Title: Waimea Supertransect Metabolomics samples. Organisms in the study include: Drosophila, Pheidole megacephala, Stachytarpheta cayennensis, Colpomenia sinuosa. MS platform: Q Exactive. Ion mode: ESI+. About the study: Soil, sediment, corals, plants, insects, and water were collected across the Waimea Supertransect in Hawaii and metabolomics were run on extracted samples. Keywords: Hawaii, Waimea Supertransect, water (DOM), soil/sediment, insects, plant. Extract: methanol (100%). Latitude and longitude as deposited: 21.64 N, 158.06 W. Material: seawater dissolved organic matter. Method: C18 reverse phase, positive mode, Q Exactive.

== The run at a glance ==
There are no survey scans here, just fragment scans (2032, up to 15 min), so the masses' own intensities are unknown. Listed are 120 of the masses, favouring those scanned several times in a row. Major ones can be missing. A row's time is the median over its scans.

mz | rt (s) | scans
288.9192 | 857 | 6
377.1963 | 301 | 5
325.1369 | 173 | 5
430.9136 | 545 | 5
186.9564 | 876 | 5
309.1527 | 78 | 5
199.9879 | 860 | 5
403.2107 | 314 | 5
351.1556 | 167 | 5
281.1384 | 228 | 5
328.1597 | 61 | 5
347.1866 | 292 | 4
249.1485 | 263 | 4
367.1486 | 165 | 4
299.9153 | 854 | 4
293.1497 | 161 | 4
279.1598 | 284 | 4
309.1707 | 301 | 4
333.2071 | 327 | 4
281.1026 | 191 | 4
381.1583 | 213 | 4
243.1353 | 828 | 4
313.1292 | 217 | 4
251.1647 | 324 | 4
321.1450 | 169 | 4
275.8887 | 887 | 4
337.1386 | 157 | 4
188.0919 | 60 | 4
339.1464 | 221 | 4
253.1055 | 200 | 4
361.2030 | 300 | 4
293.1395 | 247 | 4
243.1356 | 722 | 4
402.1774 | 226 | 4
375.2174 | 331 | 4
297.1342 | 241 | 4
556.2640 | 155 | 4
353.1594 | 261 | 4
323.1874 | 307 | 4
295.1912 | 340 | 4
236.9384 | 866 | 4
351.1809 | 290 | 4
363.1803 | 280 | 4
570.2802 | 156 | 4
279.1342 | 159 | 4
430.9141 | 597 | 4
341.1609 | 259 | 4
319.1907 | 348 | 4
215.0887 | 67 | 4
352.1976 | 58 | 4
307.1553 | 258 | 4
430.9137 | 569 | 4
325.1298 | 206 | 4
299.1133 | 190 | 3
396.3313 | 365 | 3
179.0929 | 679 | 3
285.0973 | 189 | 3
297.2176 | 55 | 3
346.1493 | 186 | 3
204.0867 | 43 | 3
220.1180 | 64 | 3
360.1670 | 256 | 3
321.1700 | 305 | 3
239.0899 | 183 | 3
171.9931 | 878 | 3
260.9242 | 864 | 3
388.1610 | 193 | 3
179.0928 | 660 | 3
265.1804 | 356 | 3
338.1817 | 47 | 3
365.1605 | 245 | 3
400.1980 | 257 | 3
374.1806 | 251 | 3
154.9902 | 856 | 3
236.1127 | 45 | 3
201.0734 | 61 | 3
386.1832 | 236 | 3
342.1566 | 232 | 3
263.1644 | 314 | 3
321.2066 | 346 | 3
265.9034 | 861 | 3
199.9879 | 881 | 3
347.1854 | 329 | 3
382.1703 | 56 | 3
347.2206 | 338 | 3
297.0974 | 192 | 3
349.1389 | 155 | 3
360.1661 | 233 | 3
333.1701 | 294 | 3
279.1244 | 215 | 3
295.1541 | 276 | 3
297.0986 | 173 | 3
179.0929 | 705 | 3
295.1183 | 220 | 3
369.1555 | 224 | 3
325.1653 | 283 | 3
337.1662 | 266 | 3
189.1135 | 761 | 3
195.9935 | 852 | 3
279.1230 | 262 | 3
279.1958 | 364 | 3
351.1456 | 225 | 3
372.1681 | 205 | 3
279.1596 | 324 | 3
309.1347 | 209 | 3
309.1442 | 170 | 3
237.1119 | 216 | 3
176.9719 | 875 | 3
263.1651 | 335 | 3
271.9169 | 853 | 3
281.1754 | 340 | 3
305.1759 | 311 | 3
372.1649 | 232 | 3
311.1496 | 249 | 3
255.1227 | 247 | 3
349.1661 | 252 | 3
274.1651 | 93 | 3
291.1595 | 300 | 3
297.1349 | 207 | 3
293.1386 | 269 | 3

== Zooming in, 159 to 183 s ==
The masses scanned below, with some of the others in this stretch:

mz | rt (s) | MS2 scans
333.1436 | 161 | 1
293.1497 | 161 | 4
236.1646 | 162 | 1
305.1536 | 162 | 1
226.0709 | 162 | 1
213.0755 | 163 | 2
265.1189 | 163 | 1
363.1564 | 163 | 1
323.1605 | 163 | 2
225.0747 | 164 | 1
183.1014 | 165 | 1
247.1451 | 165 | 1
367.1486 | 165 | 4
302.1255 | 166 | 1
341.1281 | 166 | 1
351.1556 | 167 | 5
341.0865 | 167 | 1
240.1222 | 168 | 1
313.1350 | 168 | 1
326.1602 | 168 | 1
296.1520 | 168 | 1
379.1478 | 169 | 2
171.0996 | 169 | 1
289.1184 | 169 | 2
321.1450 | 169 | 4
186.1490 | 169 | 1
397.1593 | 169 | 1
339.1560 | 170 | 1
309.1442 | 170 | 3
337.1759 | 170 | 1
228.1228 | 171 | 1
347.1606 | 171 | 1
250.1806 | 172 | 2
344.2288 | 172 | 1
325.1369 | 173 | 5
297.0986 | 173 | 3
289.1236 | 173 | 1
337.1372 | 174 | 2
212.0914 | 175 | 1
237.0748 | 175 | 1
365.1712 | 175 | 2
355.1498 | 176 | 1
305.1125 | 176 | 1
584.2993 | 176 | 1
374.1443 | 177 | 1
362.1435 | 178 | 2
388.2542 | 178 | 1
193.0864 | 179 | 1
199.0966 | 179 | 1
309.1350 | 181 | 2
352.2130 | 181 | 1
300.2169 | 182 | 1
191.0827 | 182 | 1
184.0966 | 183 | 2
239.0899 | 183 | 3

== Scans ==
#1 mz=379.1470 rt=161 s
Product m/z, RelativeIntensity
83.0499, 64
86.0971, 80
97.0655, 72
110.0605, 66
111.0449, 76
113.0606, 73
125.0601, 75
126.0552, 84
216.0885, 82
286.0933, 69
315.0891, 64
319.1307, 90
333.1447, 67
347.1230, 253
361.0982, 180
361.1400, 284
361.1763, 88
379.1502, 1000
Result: Best ion formula, uncertain: C19H21F2N2O4+. A better scan would help confirm this.
Peaks: m/z 379.1502 C19H21F2N2O4+ precursor; m/z 347.1230 C18H17F2N2O3+; m/z 286.0933 C16H12F2N2O+•; m/z 126.0552 C6H8NO2+; m/z 125.0601 C7H9O2+; m/z 113.0606 C6H9O2+; m/z 110.0605 C6H8NO+; m/z 97.0655 C6H9O+; m/z 86.0971 C5H12N+; m/z 83.0499 C5H7O+

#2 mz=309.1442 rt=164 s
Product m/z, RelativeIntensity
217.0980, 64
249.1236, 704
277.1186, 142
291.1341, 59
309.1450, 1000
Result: The ion is C15H21N2O5+.
Peaks: m/z 309.1450 C15H21N2O5+ precursor; m/z 291.1341 C15H19N2O4+; m/z 277.1186 C14H17N2O4+; m/z 249.1236 C13H17N2O3+; m/z 217.0980 C12H13N2O2+

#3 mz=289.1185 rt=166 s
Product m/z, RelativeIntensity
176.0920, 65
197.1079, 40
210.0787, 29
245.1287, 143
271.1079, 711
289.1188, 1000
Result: The ion is C15H17N2O4+.
Peaks: m/z 289.1188 C15H17N2O4+ precursor; m/z 271.1079 C15H15N2O3+; m/z 245.1287 C14H17N2O2+; m/z 197.1079 C13H13N2+

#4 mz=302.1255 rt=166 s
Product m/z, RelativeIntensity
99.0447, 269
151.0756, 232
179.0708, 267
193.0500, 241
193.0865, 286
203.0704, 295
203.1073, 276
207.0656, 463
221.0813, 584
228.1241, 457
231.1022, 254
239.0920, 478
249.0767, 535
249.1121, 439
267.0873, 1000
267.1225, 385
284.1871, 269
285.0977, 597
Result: Best ion formula, uncertain: C13H20NO7+.
Peaks: m/z 285.0977 C13H17O7+; m/z 267.0873 C13H15O6+; m/z 249.0767 C13H13O5+; m/z 239.0920 C12H15O5+; m/z 228.1241 C11H18NO4+; m/z 221.0813 C12H13O4+; m/z 207.0656 C11H11O4+; m/z 203.0704 C12H11O3+; m/z 193.0865 C11H13O3+; m/z 193.0500 C10H9O4+; m/z 179.0708 C10H11O3+; m/z 151.0756 C9H11O2+; m/z 99.0447 C5H7O2+

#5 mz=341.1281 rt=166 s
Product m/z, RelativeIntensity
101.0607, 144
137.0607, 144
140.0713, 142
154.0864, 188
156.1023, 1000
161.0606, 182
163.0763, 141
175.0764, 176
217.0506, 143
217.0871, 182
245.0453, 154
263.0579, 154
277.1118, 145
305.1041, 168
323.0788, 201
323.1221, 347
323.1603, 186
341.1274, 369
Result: Fragments with one fitting formula: 140.0713 C7H10NO2+, 101.0607 C5H9O2+. No formula scored well. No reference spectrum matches.

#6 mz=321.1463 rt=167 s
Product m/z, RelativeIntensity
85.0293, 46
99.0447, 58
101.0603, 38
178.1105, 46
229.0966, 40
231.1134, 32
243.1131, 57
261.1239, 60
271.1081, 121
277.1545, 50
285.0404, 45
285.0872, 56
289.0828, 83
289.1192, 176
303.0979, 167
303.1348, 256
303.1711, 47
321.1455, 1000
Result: The ion is C16H21N2O5+.
Peaks: m/z 321.1455 C16H21N2O5+ precursor; m/z 303.1348 C16H19N2O4+; m/z 289.1192 C15H17N2O4+; m/z 277.1545 C15H21N2O3+; m/z 271.1081 C15H15N2O3+; m/z 261.1239 C14H17N2O3+; m/z 243.1131 C14H15N2O2+; m/z 231.1134 C13H15N2O2+; m/z 229.0966 C10H15NO5+•; m/z 178.1105 C10H14N2O+•; m/z 101.0603 C5H9O2+; m/z 99.0447 C5H7O2+; m/z 85.0293 C4H5O2+

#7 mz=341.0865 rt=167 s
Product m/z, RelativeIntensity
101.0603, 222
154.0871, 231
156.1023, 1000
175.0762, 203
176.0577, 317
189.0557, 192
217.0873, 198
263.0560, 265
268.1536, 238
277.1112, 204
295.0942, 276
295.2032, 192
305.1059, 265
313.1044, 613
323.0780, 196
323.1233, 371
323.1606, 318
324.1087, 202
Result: Mass differences fit H2O to 323.0780. Fragments with one fitting formula: 154.0871 C8H12NO2+, 101.0603 C5H9O2+. No formula scored well. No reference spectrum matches.

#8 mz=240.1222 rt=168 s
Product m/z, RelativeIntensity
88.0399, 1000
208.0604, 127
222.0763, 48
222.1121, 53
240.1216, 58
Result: Best ion formula, uncertain: C12H18NO4+. A better scan would help confirm this.
Peaks: m/z 240.1216 C12H18NO4+ precursor; m/z 88.0399 C3H6NO2+

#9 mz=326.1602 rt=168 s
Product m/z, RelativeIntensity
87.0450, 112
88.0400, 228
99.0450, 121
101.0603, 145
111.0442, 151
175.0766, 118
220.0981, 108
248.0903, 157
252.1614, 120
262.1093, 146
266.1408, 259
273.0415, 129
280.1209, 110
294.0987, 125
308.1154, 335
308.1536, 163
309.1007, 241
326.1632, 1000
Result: Best ion formula, uncertain: C16H24NO6+.
Peaks: m/z 326.1632 C16H24NO6+ precursor; m/z 266.1408 C14H20NO4+; m/z 262.1093 C14H16NO4+; m/z 252.1614 C14H22NO3+; m/z 220.0981 C12H14NO3+; m/z 175.0766 C11H11O2+; m/z 111.0442 C6H7O2+; m/z 101.0603 C5H9O2+; m/z 99.0450 C5H7O2+; m/z 88.0400 C3H6NO2+; m/z 87.0450 C4H7O2+

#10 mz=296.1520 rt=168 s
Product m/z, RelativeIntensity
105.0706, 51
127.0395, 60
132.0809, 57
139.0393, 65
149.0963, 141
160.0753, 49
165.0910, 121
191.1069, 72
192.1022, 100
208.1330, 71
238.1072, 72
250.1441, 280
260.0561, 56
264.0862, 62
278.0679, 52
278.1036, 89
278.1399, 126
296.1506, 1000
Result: Fragments with one fitting formula: 132.0809 C9H10N+, 105.0706 C8H9+. No formula scored well. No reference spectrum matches.

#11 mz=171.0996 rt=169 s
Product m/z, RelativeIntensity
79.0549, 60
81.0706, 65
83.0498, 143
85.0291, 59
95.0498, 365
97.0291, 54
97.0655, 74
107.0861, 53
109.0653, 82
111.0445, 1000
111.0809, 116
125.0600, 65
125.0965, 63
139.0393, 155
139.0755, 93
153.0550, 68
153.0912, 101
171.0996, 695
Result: Fragments with one fitting formula: 97.0655 C6H9O+, 97.0291 C5H5O2+, 95.0498 C6H7O+. No formula scored well. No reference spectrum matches.

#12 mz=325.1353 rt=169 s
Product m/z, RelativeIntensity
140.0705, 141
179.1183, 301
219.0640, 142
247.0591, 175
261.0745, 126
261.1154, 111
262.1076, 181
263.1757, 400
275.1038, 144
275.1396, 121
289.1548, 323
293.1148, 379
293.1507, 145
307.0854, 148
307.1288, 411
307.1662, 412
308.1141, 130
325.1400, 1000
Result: No formula scored well. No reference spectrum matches.

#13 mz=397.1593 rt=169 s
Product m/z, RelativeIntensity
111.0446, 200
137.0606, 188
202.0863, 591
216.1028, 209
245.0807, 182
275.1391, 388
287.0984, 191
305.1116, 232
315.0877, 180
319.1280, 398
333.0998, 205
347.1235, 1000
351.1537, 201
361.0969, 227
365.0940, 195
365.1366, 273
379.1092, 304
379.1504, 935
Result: Mass differences fit H2O to 379.1504. Candidate ion formulas, none certain: C18H25N2O8+, score 0.57. Top candidate: [M+H]+ of C18H24N2O8. Under C18H25N2O8+: peaks explained: 379.1504 C18H23N2O7+, 365.1366 C17H21N2O7+, 347.1235 C17H19N2O6+, 333.0998 C17H17O7+, 315.0877 C17H15O6+, 275.1391 C15H19N2O3+, 245.0807 C14H13O4+, 216.1028 C13H14NO2+, 202.0863 C12H12NO2+, 137.0606 C8H9O2+, 111.0446 C6H7O2+. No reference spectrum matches.

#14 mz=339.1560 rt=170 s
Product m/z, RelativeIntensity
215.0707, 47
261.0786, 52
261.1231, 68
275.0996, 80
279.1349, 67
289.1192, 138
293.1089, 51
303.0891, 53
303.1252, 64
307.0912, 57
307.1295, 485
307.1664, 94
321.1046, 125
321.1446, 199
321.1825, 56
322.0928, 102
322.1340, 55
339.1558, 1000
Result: Best ion formula, uncertain: C16H23N2O6+. Another ion of the same compound would help confirm this.
Peaks: m/z 339.1558 C16H23N2O6+ precursor; m/z 321.1446 C16H21N2O5+; m/z 307.1295 C15H19N2O5+; m/z 289.1192 C15H17N2O4+; m/z 279.1349 C14H19N2O4+; m/z 215.0707 C13H11O3+

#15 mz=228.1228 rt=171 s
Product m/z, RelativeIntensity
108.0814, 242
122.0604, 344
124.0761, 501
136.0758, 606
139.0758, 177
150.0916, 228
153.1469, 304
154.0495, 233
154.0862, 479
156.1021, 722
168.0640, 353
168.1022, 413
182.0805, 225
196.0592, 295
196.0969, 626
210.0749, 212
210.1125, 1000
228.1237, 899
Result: Ion C11H18NO4+, likely [M+H]+ of C11H17NO4; structure open.
Peaks: m/z 228.1237 C11H18NO4+ precursor; m/z 210.1125 C11H16NO3+; m/z 196.0969 C10H14NO3+; m/z 168.1022 C9H14NO2+; m/z 156.1021 C8H14NO2+; m/z 154.0862 C8H12NO2+; m/z 150.0916 C9H12NO+; m/z 139.0758 C8H11O2+; m/z 136.0758 C8H10NO+; m/z 124.0761 C7H10NO+; m/z 122.0604 C7H8NO+; m/z 108.0814 C7H10N+

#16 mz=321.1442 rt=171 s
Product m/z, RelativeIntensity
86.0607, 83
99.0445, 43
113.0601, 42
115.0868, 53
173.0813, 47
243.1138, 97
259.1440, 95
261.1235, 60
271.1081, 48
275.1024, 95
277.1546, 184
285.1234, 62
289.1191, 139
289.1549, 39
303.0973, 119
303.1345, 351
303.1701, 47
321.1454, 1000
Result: Best ion formula, uncertain: C16H21N2O5+.
Peaks: m/z 321.1454 C16H21N2O5+ precursor; m/z 303.1345 C16H19N2O4+; m/z 289.1191 C15H17N2O4+; m/z 285.1234 C16H17N2O3+; m/z 277.1546 C15H21N2O3+; m/z 275.1024 C14H15N2O4+; m/z 271.1081 C15H15N2O3+; m/z 261.1235 C14H17N2O3+; m/z 259.1440 C15H19N2O2+; m/z 243.1138 C14H15N2O2+; m/z 173.0813 C8H13O4+; m/z 115.0868 C5H11N2O+; m/z 113.0601 C6H9O2+; m/z 99.0445 C5H7O2+; m/z 86.0607 C4H8NO+

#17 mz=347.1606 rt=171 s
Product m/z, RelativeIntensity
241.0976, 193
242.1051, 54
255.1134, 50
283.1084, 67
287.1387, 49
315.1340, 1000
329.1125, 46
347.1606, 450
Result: Tentatively COc1cc(-c2nc3c(n2O)C(=O)CC(C)(C)C3)cc(OC)c1OC or a related isomer (C18H22N2O5, [M+H]+).
Peaks: m/z 347.1606 C18H23N2O5+ precursor; m/z 315.1340 C17H19N2O4+; m/z 283.1084 C16H15N2O3+; m/z 255.1134 C15H15N2O2+; m/z 241.0976 C14H13N2O2+

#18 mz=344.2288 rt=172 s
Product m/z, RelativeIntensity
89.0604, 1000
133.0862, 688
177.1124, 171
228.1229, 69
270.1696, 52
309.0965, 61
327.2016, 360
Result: Likely heptaethylene glycol, OCCOCCOCCOCCOCCOCCOCCO or a close isomer (C14H30O8, [M+NH4]+).
Possible structures for C14H30O8 [M+NH4]+ (probability): heptaethylene glycol, OCCOCCOCCOCCOCCOCCOCCO, p=0.14; not listed, p=0.86
Peaks: m/z 327.2016 C14H31O8+; m/z 228.1229 C11H18NO4+; m/z 177.1124 C8H17O4+; m/z 133.0862 C6H13O3+; m/z 89.0604 C4H9O2+

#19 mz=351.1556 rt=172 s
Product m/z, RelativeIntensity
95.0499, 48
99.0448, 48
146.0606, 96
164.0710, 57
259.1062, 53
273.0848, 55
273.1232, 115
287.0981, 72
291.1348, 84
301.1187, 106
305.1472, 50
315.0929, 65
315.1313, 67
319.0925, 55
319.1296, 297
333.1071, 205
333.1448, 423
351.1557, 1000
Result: The ion is C17H23N2O6+.
Peaks: m/z 351.1557 C17H23N2O6+ precursor; m/z 333.1448 C17H21N2O5+; m/z 319.1296 C16H19N2O5+; m/z 301.1187 C16H17N2O4+; m/z 291.1348 C15H19N2O4+; m/z 273.1232 C15H17N2O3+; m/z 259.1062 C11H17NO6+•; m/z 164.0710 C9H10NO2+; m/z 146.0606 C9H8NO+; m/z 99.0448 C5H7O2+; m/z 95.0499 C6H7O+

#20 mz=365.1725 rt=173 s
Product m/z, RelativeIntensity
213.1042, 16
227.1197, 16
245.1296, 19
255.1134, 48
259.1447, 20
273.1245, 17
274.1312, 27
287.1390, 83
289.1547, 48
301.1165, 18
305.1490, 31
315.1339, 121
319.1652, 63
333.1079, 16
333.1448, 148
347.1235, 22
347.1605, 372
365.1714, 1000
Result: The ion is C18H25N2O6+.
Peaks: m/z 365.1714 C18H25N2O6+ precursor; m/z 347.1605 C18H23N2O5+; m/z 333.1448 C17H21N2O5+; m/z 319.1652 C17H23N2O4+; m/z 315.1339 C17H19N2O4+; m/z 289.1547 C16H21N2O3+; m/z 287.1390 C16H19N2O3+; m/z 274.1312 C12H20NO6+; m/z 273.1245 C15H17N2O3+; m/z 259.1447 C15H19N2O2+; m/z 255.1134 C15H15N2O2+; m/z 245.1296 C14H17N2O2+; m/z 227.1197 C14H15N2O+; m/z 213.1042 C13H13N2O+

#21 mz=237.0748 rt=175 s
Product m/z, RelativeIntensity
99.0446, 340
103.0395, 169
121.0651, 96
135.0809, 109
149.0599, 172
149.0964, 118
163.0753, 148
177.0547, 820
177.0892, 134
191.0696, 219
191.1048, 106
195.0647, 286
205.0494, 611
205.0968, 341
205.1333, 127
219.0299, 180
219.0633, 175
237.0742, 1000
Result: The ion is C10H14NaO5+. Another ion of the same compound would help confirm this.
Peaks: m/z 237.0742 C10H14NaO5+ precursor; m/z 219.0633 C10H12NaO4+; m/z 195.0647 C8H12NaO4+; m/z 191.0696 C9H12NaO3+; m/z 177.0547 C10H9O3+; m/z 163.0753 C10H11O2+; m/z 149.0599 C9H9O2+; m/z 135.0809 C9H11O+; m/z 121.0651 C8H9O+; m/z 103.0395 C4H7O3+; m/z 99.0446 C5H7O2+

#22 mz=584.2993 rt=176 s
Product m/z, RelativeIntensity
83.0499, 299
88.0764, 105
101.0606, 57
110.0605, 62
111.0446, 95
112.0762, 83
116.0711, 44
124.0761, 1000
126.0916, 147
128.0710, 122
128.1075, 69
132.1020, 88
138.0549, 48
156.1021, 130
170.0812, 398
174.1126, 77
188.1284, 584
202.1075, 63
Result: Fragments with one fitting formula: 111.0446 C6H7O2+, 101.0606 C5H9O2+, 88.0764 C4H10NO+, 83.0499 C5H7O+. Candidate ion formulas, none certain: C29H47NO9P+, score 0.39. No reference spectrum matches.

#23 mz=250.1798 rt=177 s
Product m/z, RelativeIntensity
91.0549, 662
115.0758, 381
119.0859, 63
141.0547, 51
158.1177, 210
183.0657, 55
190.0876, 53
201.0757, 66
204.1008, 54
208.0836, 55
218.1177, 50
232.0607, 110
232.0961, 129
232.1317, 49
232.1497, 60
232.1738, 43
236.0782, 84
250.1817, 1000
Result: Ion C15H24NO2+, likely [M+H]+ of C15H23NO2; structure open.
Possible structures for C15H23NO2 [M+H]+ (probability): 6-(1-phenylpropan-2-ylamino)hexanoic acid, CC(Cc1ccccc1)NCCCCCC(=O)O, p=0.50; ethyl 4-(1-phenylpropan-2-ylamino)butanoate, CCOC(=O)CCCNC(C)Cc1ccccc1, p=0.04; not listed, p=0.46
Peaks: m/z 250.1817 C15H24NO2+ precursor; m/z 158.1177 C8H16NO2+; m/z 119.0859 C9H11+; m/z 115.0758 C6H11O2+; m/z 91.0549 C7H7+

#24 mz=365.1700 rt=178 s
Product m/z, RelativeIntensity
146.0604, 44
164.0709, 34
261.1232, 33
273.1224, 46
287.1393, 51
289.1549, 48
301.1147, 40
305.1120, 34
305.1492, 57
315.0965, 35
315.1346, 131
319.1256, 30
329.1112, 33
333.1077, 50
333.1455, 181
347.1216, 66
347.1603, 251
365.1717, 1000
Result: The ion is C18H25N2O6+.
Peaks: m/z 365.1717 C18H25N2O6+ precursor; m/z 347.1603 C18H23N2O5+; m/z 333.1455 C17H21N2O5+; m/z 315.1346 C17H19N2O4+; m/z 289.1549 C16H21N2O3+; m/z 287.1393 C16H19N2O3+; m/z 273.1224 C12H19NO6+•; m/z 261.1232 C14H17N2O3+; m/z 164.0709 C9H10NO2+; m/z 146.0604 C9H8NO+

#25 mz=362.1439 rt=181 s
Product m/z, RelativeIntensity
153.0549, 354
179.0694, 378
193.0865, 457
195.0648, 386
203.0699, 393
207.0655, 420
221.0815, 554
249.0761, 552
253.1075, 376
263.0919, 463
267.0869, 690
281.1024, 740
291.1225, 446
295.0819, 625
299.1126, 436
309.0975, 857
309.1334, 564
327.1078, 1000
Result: Ion C15H24NO9+, likely [M+NH4]+ of C15H20O9; structure open.
Peaks: m/z 327.1078 C15H19O8+; m/z 309.0975 C15H17O7+; m/z 299.1126 C14H19O7+; m/z 295.0819 C14H15O7+; m/z 281.1024 C14H17O6+; m/z 267.0869 C13H15O6+; m/z 263.0919 C14H15O5+; m/z 253.1075 C13H17O5+; m/z 249.0761 C13H13O5+; m/z 221.0815 C12H13O4+; m/z 193.0865 C11H13O3+; m/z 153.0549 C8H9O3+

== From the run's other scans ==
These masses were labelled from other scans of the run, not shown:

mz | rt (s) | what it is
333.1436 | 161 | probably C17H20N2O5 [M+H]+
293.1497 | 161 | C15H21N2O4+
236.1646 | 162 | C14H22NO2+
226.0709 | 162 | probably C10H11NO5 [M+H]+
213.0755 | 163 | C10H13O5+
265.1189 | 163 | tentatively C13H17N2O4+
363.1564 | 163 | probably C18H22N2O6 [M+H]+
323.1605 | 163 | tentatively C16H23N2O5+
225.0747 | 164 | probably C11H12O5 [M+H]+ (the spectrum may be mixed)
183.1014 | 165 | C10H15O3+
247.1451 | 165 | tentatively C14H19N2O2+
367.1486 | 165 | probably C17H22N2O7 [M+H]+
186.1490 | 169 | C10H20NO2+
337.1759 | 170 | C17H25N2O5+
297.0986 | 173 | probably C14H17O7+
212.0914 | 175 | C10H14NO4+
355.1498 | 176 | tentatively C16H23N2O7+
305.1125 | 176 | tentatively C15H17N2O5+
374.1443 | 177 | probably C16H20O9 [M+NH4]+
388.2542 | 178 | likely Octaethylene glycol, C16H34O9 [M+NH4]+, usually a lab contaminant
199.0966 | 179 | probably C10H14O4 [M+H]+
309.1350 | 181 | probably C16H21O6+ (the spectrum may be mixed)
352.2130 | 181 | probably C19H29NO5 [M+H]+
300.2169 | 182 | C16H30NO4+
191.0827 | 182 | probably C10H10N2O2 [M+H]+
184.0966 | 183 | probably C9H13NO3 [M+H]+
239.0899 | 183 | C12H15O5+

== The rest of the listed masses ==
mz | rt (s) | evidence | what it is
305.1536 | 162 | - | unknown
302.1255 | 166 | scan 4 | tentatively C13H20NO7+
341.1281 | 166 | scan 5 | unknown
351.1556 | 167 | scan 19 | C17H23N2O6+
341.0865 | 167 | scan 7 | unknown
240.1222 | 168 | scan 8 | tentatively C12H18NO4+
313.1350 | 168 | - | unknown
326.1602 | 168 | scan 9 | tentatively C16H24NO6+
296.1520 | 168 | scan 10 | unknown
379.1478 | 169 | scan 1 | tentatively C19H21F2N2O4+
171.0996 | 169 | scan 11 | unknown
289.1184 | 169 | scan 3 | C15H17N2O4+
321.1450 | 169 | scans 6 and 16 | C16H21N2O5+
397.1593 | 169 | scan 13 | unknown
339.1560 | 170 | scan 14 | tentatively C16H23N2O6+
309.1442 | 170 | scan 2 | C15H21N2O5+
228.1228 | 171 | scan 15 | probably C11H17NO4 [M+H]+
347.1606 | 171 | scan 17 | tentatively COc1cc(-c2nc3c(n2O)C(=O)CC(C)(C)C3)cc(OC)c1OC or an isomer, C18H22N2O5 [M+H]+
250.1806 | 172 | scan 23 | probably C15H23NO2 [M+H]+
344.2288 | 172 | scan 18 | likely heptaethylene glycol or an isomer, C14H30O8 [M+NH4]+, usually a lab contaminant
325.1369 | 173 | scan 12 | unknown
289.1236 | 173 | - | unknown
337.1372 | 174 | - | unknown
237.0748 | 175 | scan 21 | probably C10H14NaO5+
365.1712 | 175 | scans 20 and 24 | C18H25N2O6+
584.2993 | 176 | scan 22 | unknown
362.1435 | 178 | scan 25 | probably C15H20O9 [M+NH4]+
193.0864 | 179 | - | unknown